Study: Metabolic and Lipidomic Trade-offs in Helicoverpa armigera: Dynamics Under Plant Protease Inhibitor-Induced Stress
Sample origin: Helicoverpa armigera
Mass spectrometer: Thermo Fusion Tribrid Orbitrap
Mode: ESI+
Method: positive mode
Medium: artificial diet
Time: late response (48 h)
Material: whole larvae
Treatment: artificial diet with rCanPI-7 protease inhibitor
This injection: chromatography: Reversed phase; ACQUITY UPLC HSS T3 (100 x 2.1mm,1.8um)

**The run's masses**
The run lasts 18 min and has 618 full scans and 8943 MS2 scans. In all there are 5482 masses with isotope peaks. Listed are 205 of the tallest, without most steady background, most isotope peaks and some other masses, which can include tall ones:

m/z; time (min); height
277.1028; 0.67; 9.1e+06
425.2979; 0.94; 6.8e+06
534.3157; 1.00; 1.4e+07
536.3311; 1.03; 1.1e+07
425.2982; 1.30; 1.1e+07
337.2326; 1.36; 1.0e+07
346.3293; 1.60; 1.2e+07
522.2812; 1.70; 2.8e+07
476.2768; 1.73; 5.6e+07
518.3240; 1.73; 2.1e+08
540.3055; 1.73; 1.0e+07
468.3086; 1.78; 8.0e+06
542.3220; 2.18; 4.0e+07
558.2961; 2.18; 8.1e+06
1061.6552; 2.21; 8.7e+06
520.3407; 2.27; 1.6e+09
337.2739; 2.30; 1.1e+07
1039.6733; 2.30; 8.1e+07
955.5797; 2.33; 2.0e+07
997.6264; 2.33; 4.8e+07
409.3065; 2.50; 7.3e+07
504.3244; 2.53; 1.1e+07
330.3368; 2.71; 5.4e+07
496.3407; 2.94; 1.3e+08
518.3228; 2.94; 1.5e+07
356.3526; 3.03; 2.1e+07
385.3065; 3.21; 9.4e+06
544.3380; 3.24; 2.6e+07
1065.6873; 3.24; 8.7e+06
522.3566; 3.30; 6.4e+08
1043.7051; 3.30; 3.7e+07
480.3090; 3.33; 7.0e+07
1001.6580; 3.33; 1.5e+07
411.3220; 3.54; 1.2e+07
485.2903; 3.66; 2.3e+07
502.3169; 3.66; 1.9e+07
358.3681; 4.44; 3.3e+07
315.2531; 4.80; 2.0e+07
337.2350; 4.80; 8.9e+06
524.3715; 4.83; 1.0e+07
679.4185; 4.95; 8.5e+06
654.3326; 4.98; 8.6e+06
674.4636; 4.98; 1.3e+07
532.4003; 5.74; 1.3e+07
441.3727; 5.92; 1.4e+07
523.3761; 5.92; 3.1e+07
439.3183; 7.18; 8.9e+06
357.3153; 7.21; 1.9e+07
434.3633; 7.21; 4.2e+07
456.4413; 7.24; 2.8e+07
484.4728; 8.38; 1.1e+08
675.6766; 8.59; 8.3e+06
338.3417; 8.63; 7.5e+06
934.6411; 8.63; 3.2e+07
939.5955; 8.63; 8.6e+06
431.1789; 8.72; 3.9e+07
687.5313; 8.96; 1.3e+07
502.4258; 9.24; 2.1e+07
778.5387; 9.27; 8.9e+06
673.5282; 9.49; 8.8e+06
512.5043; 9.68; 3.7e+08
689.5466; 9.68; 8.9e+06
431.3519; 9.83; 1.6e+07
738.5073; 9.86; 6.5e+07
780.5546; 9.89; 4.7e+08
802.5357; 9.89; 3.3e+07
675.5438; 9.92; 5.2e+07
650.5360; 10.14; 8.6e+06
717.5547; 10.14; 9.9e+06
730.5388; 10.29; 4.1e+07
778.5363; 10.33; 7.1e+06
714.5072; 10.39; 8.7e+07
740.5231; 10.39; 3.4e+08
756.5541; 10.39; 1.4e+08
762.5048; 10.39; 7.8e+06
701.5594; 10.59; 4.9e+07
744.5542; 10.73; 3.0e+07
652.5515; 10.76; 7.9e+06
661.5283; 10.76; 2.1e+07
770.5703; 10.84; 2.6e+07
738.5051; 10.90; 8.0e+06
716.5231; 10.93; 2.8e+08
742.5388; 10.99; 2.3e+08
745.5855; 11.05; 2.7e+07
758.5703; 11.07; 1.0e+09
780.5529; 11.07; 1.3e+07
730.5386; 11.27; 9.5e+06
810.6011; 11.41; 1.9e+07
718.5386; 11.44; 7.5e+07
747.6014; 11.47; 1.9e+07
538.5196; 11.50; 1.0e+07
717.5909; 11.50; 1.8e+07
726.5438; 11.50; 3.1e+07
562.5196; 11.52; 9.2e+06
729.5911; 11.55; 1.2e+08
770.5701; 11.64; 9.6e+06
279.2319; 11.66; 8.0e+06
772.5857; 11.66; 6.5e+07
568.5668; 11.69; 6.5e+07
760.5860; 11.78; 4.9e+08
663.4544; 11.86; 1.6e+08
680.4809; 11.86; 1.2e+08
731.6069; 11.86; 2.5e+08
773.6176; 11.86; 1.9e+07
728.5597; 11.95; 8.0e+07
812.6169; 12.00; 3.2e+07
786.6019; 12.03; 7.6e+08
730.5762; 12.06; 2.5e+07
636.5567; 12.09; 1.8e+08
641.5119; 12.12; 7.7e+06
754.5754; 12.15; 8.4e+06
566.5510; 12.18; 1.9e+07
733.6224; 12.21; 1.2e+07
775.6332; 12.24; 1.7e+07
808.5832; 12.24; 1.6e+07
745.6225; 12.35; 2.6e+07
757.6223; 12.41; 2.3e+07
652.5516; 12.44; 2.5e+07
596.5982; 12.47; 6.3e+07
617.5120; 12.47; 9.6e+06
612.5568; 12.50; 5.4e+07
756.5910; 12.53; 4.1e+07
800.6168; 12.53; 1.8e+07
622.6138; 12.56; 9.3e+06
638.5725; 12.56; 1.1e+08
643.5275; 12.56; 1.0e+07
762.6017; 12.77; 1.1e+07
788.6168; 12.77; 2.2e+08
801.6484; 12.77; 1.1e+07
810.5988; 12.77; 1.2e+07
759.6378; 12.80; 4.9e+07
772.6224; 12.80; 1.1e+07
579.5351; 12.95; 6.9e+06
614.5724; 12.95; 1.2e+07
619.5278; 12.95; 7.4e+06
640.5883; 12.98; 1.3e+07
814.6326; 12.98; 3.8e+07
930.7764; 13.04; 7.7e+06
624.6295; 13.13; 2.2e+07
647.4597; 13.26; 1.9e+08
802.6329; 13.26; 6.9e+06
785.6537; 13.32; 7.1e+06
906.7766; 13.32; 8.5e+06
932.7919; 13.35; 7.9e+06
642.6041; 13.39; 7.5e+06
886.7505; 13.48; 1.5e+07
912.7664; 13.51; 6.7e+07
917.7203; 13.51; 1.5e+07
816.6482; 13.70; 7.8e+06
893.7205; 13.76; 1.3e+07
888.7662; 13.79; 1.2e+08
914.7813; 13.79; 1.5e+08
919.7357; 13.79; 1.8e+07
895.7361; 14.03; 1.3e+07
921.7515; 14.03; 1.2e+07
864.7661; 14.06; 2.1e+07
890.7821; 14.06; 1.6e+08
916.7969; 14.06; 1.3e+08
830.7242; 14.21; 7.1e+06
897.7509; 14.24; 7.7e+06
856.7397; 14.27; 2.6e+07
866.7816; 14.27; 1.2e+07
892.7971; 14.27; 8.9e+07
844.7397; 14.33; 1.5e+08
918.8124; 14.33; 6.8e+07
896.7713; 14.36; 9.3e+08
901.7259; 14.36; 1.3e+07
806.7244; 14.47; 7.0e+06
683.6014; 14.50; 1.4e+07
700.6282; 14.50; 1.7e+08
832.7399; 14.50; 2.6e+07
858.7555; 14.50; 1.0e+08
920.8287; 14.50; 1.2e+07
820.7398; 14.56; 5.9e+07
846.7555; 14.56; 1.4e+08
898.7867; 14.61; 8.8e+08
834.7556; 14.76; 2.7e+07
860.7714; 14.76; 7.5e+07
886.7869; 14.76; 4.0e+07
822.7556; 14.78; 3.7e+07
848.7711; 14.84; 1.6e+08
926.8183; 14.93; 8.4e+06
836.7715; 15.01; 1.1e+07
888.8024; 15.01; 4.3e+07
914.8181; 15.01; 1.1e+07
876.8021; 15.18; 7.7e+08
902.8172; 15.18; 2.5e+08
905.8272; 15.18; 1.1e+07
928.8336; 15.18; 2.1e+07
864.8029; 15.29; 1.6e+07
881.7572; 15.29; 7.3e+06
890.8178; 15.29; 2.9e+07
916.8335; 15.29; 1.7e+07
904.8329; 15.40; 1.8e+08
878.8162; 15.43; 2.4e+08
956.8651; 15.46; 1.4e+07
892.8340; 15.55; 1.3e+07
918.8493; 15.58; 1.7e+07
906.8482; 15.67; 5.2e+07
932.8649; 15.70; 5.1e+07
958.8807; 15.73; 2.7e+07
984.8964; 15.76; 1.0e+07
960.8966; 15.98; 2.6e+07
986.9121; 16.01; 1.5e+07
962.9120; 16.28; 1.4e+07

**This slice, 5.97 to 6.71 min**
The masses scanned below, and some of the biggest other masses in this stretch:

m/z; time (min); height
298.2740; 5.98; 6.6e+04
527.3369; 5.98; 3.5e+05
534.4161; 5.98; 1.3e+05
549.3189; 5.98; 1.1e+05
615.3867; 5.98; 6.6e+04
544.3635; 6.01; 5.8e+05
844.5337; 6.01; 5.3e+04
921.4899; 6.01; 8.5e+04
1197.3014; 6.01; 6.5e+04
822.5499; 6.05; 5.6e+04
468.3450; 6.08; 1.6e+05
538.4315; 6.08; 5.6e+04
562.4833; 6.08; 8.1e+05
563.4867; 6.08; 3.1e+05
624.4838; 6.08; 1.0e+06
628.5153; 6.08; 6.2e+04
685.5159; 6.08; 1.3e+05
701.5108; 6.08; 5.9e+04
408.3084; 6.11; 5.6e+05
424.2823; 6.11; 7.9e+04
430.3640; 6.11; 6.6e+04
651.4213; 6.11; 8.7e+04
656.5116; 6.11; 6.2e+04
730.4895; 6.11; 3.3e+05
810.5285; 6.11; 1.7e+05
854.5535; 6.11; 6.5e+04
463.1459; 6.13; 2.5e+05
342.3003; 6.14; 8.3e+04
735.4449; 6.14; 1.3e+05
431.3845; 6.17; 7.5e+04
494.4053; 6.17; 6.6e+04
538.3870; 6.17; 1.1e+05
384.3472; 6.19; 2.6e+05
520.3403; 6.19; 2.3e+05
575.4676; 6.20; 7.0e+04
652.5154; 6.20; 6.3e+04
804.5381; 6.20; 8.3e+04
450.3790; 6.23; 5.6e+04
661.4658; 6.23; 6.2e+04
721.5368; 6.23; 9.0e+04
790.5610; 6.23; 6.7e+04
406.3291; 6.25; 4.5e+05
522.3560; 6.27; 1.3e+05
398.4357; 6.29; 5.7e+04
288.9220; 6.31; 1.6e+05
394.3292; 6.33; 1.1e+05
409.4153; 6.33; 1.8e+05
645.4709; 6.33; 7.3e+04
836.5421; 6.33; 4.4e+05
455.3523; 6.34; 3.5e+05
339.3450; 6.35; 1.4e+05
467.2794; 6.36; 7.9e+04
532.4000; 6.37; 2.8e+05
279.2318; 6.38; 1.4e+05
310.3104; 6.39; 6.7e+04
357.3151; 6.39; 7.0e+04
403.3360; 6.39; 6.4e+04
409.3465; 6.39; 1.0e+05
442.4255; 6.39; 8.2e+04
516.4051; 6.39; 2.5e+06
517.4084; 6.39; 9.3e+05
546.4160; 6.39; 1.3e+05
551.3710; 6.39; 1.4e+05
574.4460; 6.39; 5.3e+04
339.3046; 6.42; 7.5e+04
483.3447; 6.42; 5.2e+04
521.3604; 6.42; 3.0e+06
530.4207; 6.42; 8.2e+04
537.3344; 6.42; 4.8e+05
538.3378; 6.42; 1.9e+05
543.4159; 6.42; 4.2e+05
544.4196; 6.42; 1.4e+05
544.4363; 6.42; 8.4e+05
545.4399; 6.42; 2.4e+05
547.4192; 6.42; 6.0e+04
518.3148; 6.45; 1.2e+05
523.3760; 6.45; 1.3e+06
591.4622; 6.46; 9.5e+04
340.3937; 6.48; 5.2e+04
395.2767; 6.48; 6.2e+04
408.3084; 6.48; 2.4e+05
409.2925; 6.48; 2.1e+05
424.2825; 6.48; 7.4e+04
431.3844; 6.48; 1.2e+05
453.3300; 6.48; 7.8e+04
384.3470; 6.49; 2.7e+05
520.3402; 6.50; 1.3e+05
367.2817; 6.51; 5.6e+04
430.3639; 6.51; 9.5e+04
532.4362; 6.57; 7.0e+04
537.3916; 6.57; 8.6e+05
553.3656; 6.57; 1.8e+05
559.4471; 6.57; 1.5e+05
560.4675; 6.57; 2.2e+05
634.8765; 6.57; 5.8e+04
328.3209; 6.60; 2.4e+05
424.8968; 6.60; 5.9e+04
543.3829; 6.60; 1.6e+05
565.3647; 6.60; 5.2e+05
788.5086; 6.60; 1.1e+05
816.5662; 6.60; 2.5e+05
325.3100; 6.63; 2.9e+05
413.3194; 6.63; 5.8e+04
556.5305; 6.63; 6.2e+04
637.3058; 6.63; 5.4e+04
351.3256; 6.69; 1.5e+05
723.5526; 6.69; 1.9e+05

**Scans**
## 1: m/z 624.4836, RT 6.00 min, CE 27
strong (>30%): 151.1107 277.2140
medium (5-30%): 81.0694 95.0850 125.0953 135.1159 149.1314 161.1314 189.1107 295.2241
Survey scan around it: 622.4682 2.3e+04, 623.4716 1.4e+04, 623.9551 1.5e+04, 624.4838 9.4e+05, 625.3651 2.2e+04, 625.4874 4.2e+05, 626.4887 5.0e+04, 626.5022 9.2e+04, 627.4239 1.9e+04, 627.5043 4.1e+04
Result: Best ion formula, uncertain: C36H66NO7+.

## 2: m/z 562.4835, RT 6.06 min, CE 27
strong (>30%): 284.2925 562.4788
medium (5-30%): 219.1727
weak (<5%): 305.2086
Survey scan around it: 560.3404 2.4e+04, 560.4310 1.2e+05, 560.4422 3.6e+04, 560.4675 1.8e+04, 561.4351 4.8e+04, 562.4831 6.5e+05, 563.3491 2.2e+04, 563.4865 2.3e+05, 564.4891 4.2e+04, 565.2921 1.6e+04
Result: Best ion formula, uncertain: C35H64NO4+. This scan alone may not settle the call.

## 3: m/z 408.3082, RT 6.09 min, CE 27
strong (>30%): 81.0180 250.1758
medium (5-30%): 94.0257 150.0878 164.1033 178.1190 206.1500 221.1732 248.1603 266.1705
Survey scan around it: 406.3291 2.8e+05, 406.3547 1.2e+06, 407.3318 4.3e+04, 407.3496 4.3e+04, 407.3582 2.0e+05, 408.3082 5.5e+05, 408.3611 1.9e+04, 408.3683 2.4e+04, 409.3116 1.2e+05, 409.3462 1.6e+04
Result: Formula candidates: C22H43NNaO4+ 0.54. If right, neutral C22H43NO4, [M+Na]+.

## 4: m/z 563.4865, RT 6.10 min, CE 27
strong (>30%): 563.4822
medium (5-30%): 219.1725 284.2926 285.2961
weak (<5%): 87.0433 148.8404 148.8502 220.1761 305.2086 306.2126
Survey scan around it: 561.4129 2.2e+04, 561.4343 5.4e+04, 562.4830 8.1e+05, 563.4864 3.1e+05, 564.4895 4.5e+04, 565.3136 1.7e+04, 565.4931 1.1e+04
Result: Best ion formula, uncertain: C35H64NO4+. The selected precursor is its M+1 isotope peak.

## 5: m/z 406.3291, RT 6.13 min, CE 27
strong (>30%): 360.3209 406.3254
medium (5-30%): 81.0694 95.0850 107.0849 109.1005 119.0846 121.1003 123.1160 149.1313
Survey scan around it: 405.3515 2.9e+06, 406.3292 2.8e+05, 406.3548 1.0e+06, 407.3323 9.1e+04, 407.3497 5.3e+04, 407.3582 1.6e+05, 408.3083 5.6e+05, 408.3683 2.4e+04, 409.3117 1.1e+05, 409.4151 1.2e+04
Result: Neutral losses: CH2O2 to 360.3209. Likely formula C23H45NO3 ([M+Na]+, ion C23H45NNaO3+). Another ion of the same compound would help confirm this. The spectrum may be mixed.

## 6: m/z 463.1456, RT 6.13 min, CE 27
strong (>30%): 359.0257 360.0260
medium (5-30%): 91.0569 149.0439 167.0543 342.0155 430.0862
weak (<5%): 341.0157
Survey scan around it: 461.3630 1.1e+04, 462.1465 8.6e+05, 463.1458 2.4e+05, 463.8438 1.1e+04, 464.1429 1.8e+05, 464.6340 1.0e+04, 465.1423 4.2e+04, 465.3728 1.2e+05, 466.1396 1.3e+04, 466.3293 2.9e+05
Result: Likely siloxane background ion.

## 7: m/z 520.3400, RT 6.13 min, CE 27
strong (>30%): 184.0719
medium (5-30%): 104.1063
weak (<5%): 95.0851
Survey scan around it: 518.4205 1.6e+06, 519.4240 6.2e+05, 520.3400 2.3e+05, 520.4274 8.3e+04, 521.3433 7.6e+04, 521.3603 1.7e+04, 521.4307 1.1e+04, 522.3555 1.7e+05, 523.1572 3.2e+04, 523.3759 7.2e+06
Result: LPC 18:2, C26H50NO7P, [M+H]+; lysophosphatidylcholine by its class-specific fragments.

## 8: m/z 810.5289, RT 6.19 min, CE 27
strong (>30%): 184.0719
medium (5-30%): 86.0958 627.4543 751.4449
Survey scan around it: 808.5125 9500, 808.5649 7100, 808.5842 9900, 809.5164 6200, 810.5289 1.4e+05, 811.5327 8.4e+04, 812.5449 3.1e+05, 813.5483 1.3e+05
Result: Likely formula C44H76NO10P ([M+H]+, ion C44H77NO10P+).
Possible structures (probability): CCCCCCCCCCCCCCCC(=O)OCC(COP(=O)([O-])OCC[N+](C)(C)C)OC(=O)CCCC=CCC1C=CC(=O)C1=CC1OC1CCCCC as [M+H]+, p=4% | CCCCCC=CC=CC(=O)CCCCCCCC(=O)OC(COC(=O)CCCCCCCCc1oc(CCC)c(C)c1C)COP(=O)(O)OCC[N+](C)(C)C as [M+H]+, p=3% | CCC=CCC(O)C=CC=CCCCCCCCC(=O)OC(COC(=O)CCCCCCCCc1oc(CCC)c(C)c1C)COP(=O)(O)OCC[N+](C)(C)C as [M+H]+, p=3% | CCC=CCC(O)C=CC=CCCCCCCCC(=O)OCC(COP(=O)(O)OCC[N+](C)(C)C)OC(=O)CCCCCCCCc1oc(CCC)c(C)c1C as [M+H]+, p=3% | something else, p=87%

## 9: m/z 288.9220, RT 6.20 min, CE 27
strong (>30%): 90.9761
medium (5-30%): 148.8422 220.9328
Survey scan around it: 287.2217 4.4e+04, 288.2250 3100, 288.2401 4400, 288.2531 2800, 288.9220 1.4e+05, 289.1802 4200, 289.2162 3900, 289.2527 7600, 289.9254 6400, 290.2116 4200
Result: Likely inorganic or metal-containing ion.

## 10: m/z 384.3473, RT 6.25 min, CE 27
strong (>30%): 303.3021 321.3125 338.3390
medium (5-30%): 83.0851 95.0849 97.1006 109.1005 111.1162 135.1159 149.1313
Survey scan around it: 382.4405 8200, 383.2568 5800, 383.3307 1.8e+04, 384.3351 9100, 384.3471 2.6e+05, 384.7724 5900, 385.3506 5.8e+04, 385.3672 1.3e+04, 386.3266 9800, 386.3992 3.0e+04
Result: Likely formula C23H45NO3 ([M+H]+, ion C23H46NO3+).
Possible structures for C23H45NO3 [M+H]+ (probability): 23-amino-23-oxotricosanoic acid, NC(=O)CCCCCCCCCCCCCCCCCCCCCC(=O)O, p=13% | something else, p=87%

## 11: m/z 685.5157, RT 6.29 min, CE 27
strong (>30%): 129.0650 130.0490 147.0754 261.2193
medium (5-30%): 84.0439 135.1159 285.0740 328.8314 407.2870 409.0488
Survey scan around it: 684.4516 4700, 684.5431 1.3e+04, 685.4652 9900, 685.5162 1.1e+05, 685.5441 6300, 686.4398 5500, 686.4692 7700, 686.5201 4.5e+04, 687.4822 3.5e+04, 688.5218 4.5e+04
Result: Likely formula C41H68N2O6 ([M+H]+, ion C41H69N2O6+). Likely class: Carboxylic acids and derivatives.

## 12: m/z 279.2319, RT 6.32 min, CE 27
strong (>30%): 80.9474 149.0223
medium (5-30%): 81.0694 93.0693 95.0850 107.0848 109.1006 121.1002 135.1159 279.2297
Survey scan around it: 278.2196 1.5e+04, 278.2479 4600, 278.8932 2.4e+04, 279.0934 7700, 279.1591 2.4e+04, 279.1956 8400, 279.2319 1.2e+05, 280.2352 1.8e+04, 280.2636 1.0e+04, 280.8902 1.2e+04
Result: Composition C18H31O2+; not identified further. Much of the strong signal is not assigned to this ion.

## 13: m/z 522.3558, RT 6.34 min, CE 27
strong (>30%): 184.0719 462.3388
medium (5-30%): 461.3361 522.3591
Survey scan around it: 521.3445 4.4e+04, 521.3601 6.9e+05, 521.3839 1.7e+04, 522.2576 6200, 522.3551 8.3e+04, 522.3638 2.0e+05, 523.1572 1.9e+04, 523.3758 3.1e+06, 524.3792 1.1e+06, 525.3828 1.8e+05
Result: Composition C26H53NO7P+; not identified further. The spectrum may be mixed.

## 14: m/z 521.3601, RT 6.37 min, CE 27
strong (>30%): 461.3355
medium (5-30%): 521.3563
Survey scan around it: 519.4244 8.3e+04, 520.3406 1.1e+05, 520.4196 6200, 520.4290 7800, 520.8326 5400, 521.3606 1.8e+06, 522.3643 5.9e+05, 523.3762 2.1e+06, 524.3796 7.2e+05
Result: Neutral losses: C2H4O2 to 461.3355. Best ion formula, uncertain: C32H50NaO4+.

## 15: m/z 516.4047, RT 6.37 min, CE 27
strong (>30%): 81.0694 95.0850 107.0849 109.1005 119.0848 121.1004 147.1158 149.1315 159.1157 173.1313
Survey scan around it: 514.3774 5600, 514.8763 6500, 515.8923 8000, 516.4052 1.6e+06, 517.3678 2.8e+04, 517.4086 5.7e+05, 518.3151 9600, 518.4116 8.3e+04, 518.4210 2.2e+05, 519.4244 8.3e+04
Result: Appears at about the same time as scan 14, and the two masses fit one molecule, C32H50O4, as [M+Na]+ there and [M+NH4]+ here. That would make the ion C32H54NO4+.

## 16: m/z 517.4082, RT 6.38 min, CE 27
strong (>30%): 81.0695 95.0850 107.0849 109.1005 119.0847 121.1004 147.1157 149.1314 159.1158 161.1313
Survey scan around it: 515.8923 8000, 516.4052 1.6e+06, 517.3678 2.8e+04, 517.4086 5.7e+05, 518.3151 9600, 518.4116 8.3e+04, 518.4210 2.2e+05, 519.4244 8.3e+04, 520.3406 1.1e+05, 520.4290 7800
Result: Composition C32H54NO4+; not identified further. The selected precursor is its M+1 isotope peak.

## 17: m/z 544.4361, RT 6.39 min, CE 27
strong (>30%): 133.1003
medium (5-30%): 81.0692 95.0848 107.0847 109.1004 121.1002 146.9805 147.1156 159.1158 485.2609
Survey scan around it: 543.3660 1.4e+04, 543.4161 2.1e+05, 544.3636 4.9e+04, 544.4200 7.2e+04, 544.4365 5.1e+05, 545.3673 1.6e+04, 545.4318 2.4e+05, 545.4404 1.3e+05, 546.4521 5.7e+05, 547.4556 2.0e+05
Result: Best ion formula, uncertain: C34H58NO4+.
Possible structures for C34H54O4 [M+NH4]+ (probability): Betulin diacetate, C=C(C)C1CCC2(COC(C)=O)CCC3(C)C(CCC4C5(C)CCC(OC(C)=O)C(C)(C)C5CCC43C)C12, p=38% | C=C(C)C1CCC2(C)CCC3(C)C(CCC4C5(C)CCC(OC(C)=O)C(C)(COC(C)=O)C5CCC43C)C12, p=7% | C=C(C)C1CCC2(C)C(OC(C)=O)CC3(C)C(CCC4C5(C)CCC(OC(C)=O)C(C)(C)C5CCC43C)C12, p=4% | C=C(C)C1CCC2(C)CCC3(COC(C)=O)C(CCC4C5(C)CCC(OC(C)=O)C(C)(C)C5CCC43C)C12, p=4% | something else, p=47%

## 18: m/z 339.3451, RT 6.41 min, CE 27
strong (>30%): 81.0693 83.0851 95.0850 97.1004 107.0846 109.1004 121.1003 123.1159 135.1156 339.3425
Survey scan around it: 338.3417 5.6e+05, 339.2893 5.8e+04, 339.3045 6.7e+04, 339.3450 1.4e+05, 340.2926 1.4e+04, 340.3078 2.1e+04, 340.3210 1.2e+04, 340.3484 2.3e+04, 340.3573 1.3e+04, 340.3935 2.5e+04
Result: A weak lead: FA 22:1 amide, C22H43NO, [M+H]+. The selected precursor is its M+1 isotope peak. The spectrum may be mixed.

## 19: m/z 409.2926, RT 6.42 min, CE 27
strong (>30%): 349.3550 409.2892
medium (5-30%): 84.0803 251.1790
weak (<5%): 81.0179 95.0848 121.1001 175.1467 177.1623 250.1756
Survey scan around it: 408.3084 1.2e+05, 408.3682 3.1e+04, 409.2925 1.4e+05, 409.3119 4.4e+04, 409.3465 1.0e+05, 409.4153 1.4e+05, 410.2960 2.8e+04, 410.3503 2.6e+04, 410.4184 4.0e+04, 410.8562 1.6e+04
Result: By mass alone: 121.1001 C9H13+, 95.0848 C7H11+, 84.0803 C5H10N+. Possible markers: 84.0803 (lysine or pipecolate immonium). The spectrum may be mixed.

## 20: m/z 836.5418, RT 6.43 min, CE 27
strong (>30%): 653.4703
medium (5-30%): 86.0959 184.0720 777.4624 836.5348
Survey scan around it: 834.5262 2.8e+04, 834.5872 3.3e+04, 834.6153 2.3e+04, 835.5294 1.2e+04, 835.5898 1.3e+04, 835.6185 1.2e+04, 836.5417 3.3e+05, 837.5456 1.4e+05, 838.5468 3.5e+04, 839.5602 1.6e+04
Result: Composition C44H80NNaO10P+; not identified further. Another ion of the same compound would help confirm this.

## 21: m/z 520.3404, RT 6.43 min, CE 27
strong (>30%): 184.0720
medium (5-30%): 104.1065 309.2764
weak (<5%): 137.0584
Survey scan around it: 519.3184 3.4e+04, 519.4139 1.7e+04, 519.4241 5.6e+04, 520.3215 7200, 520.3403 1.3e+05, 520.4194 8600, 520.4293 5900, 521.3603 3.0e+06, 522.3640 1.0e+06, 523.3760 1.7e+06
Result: lysophosphatidylcholine; LPC 18:2; C26H50NO7P; [M+H]+.

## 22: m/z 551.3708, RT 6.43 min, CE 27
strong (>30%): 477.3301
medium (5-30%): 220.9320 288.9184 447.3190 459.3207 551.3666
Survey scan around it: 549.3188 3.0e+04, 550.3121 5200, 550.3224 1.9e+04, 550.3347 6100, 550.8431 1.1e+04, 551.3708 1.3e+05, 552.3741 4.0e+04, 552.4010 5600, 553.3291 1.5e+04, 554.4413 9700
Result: Likely formula C33H52O5 ([M+Na]+, ion C33H52NaO5+). Another ion of the same compound would help confirm this.

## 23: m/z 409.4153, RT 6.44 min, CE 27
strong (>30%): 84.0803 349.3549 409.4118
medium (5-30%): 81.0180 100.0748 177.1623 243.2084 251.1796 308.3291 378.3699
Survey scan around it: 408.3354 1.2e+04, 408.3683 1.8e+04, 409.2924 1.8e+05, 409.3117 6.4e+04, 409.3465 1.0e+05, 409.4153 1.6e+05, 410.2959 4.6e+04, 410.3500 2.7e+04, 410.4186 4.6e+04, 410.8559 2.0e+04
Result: Composition C26H53N2O+; not identified further.

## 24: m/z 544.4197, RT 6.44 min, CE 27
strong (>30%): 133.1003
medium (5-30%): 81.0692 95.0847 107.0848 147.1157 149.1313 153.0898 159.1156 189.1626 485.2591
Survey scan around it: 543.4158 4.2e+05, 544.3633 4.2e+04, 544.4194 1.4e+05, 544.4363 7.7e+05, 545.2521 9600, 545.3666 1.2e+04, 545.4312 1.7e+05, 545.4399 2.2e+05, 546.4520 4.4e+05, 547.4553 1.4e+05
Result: By mass alone: 159.1156 C12H15+, 147.1157 C11H15+, 133.1003 C10H13+, 95.0847 C7H11+, 81.0692 C6H9+. Formula candidates: C30H58NO7+ 0.55. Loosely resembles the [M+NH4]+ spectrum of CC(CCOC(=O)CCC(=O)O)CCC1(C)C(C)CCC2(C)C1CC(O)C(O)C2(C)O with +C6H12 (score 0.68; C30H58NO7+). The spectrum may be mixed.

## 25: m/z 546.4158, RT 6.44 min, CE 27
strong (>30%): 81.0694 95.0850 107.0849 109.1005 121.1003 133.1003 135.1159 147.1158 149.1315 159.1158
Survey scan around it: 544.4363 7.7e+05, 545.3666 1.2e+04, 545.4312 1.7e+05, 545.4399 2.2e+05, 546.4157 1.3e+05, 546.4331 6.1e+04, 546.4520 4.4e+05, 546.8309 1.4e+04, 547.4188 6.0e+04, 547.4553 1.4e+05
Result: Likely formula C33H52O5 ([M+NH4]+, ion C33H56NO5+).

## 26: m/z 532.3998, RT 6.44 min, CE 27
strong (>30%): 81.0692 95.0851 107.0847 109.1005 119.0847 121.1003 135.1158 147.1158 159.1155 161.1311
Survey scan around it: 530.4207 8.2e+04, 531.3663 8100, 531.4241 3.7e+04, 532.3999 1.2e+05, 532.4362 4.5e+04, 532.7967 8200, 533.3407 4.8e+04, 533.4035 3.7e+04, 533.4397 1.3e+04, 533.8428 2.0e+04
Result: Composition C32H54NO5+; not identified further.

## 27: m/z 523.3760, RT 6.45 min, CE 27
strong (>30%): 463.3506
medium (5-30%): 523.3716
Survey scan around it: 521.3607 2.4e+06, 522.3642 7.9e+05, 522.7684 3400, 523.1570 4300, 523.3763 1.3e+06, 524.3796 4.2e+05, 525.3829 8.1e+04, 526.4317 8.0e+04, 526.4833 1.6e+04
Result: Likely formula C32H52O4 ([M+Na]+, ion C32H52NaO4+).

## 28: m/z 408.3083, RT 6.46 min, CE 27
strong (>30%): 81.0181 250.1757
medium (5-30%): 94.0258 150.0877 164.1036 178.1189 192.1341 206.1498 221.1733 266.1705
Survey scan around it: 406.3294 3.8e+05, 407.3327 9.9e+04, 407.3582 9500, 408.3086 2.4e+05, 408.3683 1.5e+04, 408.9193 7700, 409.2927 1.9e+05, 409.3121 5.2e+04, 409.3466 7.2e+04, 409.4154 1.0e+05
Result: Not annotated.

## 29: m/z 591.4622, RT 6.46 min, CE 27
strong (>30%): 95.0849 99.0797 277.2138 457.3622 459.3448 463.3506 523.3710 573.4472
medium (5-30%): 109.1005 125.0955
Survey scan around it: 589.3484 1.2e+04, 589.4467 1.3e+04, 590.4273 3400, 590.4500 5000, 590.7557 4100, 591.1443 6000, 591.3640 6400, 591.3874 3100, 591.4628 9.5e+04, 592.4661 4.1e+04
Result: Neutral losses: H2O to 573.4472. Best ion formula, uncertain: C36H63O6+. Much of the strong signal is not assigned to this ion.

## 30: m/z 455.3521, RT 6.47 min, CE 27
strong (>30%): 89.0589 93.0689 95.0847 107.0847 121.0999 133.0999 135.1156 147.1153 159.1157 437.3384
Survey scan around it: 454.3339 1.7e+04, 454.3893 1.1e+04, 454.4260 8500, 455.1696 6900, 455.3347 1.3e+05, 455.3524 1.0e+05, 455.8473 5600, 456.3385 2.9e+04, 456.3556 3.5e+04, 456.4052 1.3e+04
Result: Composition C30H47O3+; not identified further.
Possible structures for C30H46O3 [M+H]+ (probability): Betulonic acid, C=C(C)C1CCC2(C(=O)O)CCC3(C)C(CCC4C5(C)CCC(=O)C(C)(C)C5CCC43C)C12, p=10% | something else, p=90%

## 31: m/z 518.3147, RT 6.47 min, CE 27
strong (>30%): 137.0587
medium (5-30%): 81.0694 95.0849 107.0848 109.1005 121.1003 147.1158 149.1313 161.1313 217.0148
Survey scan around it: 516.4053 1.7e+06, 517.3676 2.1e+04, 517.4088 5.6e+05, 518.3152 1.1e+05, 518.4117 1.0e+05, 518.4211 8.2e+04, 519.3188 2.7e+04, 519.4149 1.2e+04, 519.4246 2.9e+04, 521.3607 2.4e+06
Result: Best ion formula, uncertain: C26H48NO7S+. The spectrum may be mixed.

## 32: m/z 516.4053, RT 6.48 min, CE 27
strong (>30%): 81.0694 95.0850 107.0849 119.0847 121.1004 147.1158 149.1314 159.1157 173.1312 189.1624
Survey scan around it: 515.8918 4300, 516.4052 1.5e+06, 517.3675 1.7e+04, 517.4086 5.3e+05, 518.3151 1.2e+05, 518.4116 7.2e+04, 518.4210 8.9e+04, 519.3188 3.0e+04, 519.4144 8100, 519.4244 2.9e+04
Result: Appears at about the same time as scan 14, and the two masses fit one molecule, C32H50O4, as [M+Na]+ there and [M+NH4]+ here. That would make the ion C32H54NO4+.

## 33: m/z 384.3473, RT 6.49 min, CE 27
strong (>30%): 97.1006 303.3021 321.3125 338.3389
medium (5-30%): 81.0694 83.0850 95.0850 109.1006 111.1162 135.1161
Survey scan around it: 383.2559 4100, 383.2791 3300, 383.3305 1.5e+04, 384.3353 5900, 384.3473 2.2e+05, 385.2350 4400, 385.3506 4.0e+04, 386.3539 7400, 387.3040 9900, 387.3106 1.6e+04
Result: Likely formula C23H45NO3 ([M+H]+, ion C23H46NO3+).
Possible structures for C23H45NO3 [M+H]+ (probability): 23-amino-23-oxotricosanoic acid, NC(=O)CCCCCCCCCCCCCCCCCCCCCC(=O)O, p=14% | something else, p=86%

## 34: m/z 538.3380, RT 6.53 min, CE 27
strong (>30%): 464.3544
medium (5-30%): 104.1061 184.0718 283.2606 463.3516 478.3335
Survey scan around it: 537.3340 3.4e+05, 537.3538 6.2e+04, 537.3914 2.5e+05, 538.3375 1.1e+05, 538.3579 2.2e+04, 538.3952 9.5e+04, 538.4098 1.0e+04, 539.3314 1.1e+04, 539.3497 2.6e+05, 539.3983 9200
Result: Best ion formula, uncertain: C29H48NO8+. This spectrum alone may not be enough to confirm it. Much of the strong signal is not assigned to this ion. The spectrum may be mixed.

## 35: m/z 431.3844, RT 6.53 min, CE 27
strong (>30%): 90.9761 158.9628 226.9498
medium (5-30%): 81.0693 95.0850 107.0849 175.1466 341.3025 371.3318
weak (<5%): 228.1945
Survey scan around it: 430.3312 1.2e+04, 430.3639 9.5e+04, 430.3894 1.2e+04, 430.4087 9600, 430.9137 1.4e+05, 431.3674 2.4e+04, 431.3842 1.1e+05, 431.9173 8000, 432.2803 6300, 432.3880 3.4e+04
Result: By mass alone: 107.0849 C8H11+, 95.0850 C7H11+, 81.0693 C6H9+. The spectrum may be mixed.

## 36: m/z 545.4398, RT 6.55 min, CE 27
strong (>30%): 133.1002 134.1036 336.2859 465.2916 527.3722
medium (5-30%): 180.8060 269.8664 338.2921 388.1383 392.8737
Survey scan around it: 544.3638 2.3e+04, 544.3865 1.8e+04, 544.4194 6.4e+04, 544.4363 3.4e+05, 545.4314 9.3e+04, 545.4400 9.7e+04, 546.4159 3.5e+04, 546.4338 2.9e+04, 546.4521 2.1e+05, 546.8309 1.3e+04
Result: Best ion formula, uncertain: C34H58NO4+. The selected precursor is its M+1 isotope peak. The spectrum may be mixed.

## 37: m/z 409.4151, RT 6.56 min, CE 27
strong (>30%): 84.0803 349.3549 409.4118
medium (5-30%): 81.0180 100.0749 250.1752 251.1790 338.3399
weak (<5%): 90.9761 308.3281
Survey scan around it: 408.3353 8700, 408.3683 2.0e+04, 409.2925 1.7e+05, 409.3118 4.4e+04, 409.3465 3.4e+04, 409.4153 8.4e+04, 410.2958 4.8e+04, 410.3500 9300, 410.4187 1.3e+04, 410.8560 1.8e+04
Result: Composition C26H53N2O+; not identified further.

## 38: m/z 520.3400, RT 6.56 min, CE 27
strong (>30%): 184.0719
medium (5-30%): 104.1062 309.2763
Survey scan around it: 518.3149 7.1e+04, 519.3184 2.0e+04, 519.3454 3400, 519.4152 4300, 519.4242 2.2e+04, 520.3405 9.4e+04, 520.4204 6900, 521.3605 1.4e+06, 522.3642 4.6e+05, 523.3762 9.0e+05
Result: LPC 18:2, C26H50NO7P, [M+H]+; lysophosphatidylcholine by its class-specific fragments.

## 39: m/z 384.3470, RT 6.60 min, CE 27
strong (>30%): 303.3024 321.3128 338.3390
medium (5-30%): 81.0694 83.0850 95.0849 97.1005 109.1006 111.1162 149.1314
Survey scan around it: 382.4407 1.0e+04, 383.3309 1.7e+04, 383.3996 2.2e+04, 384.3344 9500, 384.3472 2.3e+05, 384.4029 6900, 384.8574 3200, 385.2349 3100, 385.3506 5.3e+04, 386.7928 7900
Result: Likely formula C23H45NO3 ([M+H]+, ion C23H46NO3+).
Possible structures for C23H45NO3 [M+H]+ (probability): 23-amino-23-oxotricosanoic acid, NC(=O)CCCCCCCCCCCCCCCCCCCCCC(=O)O, p=13% | something else, p=87%

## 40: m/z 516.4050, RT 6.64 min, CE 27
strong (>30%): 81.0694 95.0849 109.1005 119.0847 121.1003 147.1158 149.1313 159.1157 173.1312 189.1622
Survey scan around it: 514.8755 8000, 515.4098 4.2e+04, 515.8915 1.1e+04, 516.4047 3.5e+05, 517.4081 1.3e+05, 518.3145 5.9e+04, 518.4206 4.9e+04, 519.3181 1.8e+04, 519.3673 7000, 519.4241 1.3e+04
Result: This mass peaks at the same time as that of scan 14, and the two masses fit one molecule, C32H50O4, as [M+Na]+ there and [M+NH4]+ here. So this ion is probably C32H54NO4+.

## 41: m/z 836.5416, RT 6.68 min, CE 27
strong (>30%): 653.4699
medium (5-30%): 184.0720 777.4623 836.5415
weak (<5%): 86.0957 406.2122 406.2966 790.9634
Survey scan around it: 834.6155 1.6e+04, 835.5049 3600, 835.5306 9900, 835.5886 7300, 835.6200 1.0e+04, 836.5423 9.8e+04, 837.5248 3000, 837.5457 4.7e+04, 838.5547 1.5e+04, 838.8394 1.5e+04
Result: Neutral losses: C3H9N to 777.4623. Best ion formula, uncertain: C44H80NNaO10P+. Likely class: Glycerophospholipids. Another ion of the same compound would help confirm this.

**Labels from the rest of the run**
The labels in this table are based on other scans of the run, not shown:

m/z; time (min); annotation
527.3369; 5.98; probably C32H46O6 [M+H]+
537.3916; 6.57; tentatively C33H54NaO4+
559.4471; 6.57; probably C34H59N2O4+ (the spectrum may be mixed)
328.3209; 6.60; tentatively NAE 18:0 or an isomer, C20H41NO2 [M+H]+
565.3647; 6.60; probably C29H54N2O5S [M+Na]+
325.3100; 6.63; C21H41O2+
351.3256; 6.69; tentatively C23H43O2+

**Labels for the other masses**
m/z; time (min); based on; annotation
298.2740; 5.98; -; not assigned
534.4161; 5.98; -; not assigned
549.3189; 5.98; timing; probably [M+Na]+ of the molecule that gives 527.3369 (C32H46O6)
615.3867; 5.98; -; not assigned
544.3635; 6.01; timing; probably [M+NH4]+ of the molecule that gives 527.3369 (C32H46O6)
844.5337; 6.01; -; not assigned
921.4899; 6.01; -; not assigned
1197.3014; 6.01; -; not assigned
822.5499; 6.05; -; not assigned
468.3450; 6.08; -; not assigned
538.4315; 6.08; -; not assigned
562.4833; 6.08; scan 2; tentatively C35H64NO4+
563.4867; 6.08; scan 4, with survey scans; probably an isotope peak of 562.4833
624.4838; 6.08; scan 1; tentatively C36H66NO7+
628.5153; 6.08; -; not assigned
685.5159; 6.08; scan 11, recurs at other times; probably C41H68N2O6 [M+H]+ (perhaps background, or a peak's tail)
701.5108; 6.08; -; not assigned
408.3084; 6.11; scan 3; not assigned
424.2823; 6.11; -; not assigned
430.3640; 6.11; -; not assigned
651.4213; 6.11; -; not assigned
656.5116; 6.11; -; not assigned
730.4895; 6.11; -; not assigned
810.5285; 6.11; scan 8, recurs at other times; probably C44H76NO10P [M+H]+ (perhaps background, or a peak's tail)
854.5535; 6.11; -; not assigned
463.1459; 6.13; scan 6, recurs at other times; probably a siloxane background ion (perhaps background, or a peak's tail)
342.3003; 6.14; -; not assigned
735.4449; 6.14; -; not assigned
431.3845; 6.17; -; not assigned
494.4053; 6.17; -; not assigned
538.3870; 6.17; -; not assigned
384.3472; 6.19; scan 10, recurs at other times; probably C23H45NO3 [M+H]+ (perhaps background, or a peak's tail)
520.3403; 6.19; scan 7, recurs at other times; LPC 18:2, C26H50NO7P [M+H]+ (perhaps background, or a peak's tail)
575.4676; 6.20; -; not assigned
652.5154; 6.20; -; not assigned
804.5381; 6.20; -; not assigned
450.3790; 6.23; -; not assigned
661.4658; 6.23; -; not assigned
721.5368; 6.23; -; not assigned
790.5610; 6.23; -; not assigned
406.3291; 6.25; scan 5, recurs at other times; probably C23H45NO3 [M+Na]+ (the spectrum may be mixed) (perhaps background, or a peak's tail)
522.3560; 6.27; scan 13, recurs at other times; probably C26H53NO7P+ (the spectrum may be mixed) (perhaps background, or a peak's tail)
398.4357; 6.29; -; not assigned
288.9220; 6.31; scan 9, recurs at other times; probably an inorganic or metal-containing ion (perhaps background, or a peak's tail)
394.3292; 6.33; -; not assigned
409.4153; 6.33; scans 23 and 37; C26H53N2O+
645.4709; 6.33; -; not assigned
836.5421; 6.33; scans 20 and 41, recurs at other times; probably C44H80NNaO10P+ (perhaps background, or a peak's tail)
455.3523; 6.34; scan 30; C30H47O3+
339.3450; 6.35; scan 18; perhaps an isotope peak of C22H44NO+
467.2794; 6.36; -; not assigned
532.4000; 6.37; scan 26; C32H54NO5+
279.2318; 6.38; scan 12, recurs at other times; probably C18H31O2+ (the spectrum may be mixed) (perhaps background, or a peak's tail)
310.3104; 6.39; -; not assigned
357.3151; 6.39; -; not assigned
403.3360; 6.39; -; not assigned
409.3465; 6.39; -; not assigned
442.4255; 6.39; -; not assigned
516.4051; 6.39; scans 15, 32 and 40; probably C32H50O4 [M+NH4]+
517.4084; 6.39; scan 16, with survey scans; probably an isotope peak of 516.4051
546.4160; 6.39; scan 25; probably C33H52O5 [M+NH4]+
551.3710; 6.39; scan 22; probably C33H52O5 [M+Na]+
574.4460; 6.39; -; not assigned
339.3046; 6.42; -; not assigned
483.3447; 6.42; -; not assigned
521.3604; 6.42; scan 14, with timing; probably [M+Na]+ of the molecule that gives 516.4051 (C32H50O4)
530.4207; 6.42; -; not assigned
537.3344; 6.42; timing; probably [M+K]+ of the molecule that gives 516.4051 (C32H50O4)
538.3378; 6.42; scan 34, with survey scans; probably an isotope peak of 537.3344, and not the ion that its scan alone suggests
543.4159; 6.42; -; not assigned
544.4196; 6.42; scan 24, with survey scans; probably an isotope peak of 543.4159
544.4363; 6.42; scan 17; tentatively C34H58NO4+
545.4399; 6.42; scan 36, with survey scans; probably an isotope peak of 544.4363
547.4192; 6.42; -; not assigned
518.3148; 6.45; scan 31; tentatively C26H48NO7S+ (the spectrum may be mixed)
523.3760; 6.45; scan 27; probably C32H52O4 [M+Na]+
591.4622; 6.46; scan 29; tentatively C36H63O6+ (the spectrum may be mixed)
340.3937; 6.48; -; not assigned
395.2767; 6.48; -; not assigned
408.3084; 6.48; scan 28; not assigned
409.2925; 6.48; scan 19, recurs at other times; not assigned (perhaps background, or a peak's tail)
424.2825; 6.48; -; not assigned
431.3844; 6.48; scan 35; not assigned
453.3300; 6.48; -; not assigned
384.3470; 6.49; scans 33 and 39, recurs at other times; probably C23H45NO3 [M+H]+ (perhaps background, or a peak's tail)
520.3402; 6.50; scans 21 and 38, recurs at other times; LPC 18:2, C26H50NO7P [M+H]+ (perhaps background, or a peak's tail)
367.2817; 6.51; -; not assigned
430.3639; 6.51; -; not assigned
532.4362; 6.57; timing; probably [M+NH4]+ of the molecule that gives 537.3916 (tentatively C33H54O4)
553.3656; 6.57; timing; probably [M+K]+ of the molecule that gives 537.3916 (tentatively C33H54O4)
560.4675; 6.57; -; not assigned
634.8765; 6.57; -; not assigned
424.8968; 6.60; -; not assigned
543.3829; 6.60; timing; probably [M+H]+ of the molecule that gives 565.3647 (C29H54N2O5S)
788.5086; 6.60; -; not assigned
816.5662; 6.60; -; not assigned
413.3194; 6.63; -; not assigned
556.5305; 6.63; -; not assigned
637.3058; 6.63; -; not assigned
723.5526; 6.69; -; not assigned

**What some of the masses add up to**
- At 5.98 min, 3 masses probably come from one molecule, C32H46O6: 527.3369 [M+H]+, 549.3189 [M+Na]+ and 544.3635 [M+NH4]+.
- At 6.39 min, 3 masses probably come from one molecule, C32H50O4: 516.4051 [M+NH4]+, 521.3604 [M+Na]+ and 537.3344 [M+K]+.
- At 6.57 min, 3 masses probably come from one molecule, C33H54O4: 537.3916 [M+Na]+, 532.4362 [M+NH4]+ and 553.3656 [M+K]+.
- At 6.60 min, 2 masses probably come from one molecule, C29H54N2O5S: 565.3647 [M+Na]+ and 543.3829 [M+H]+.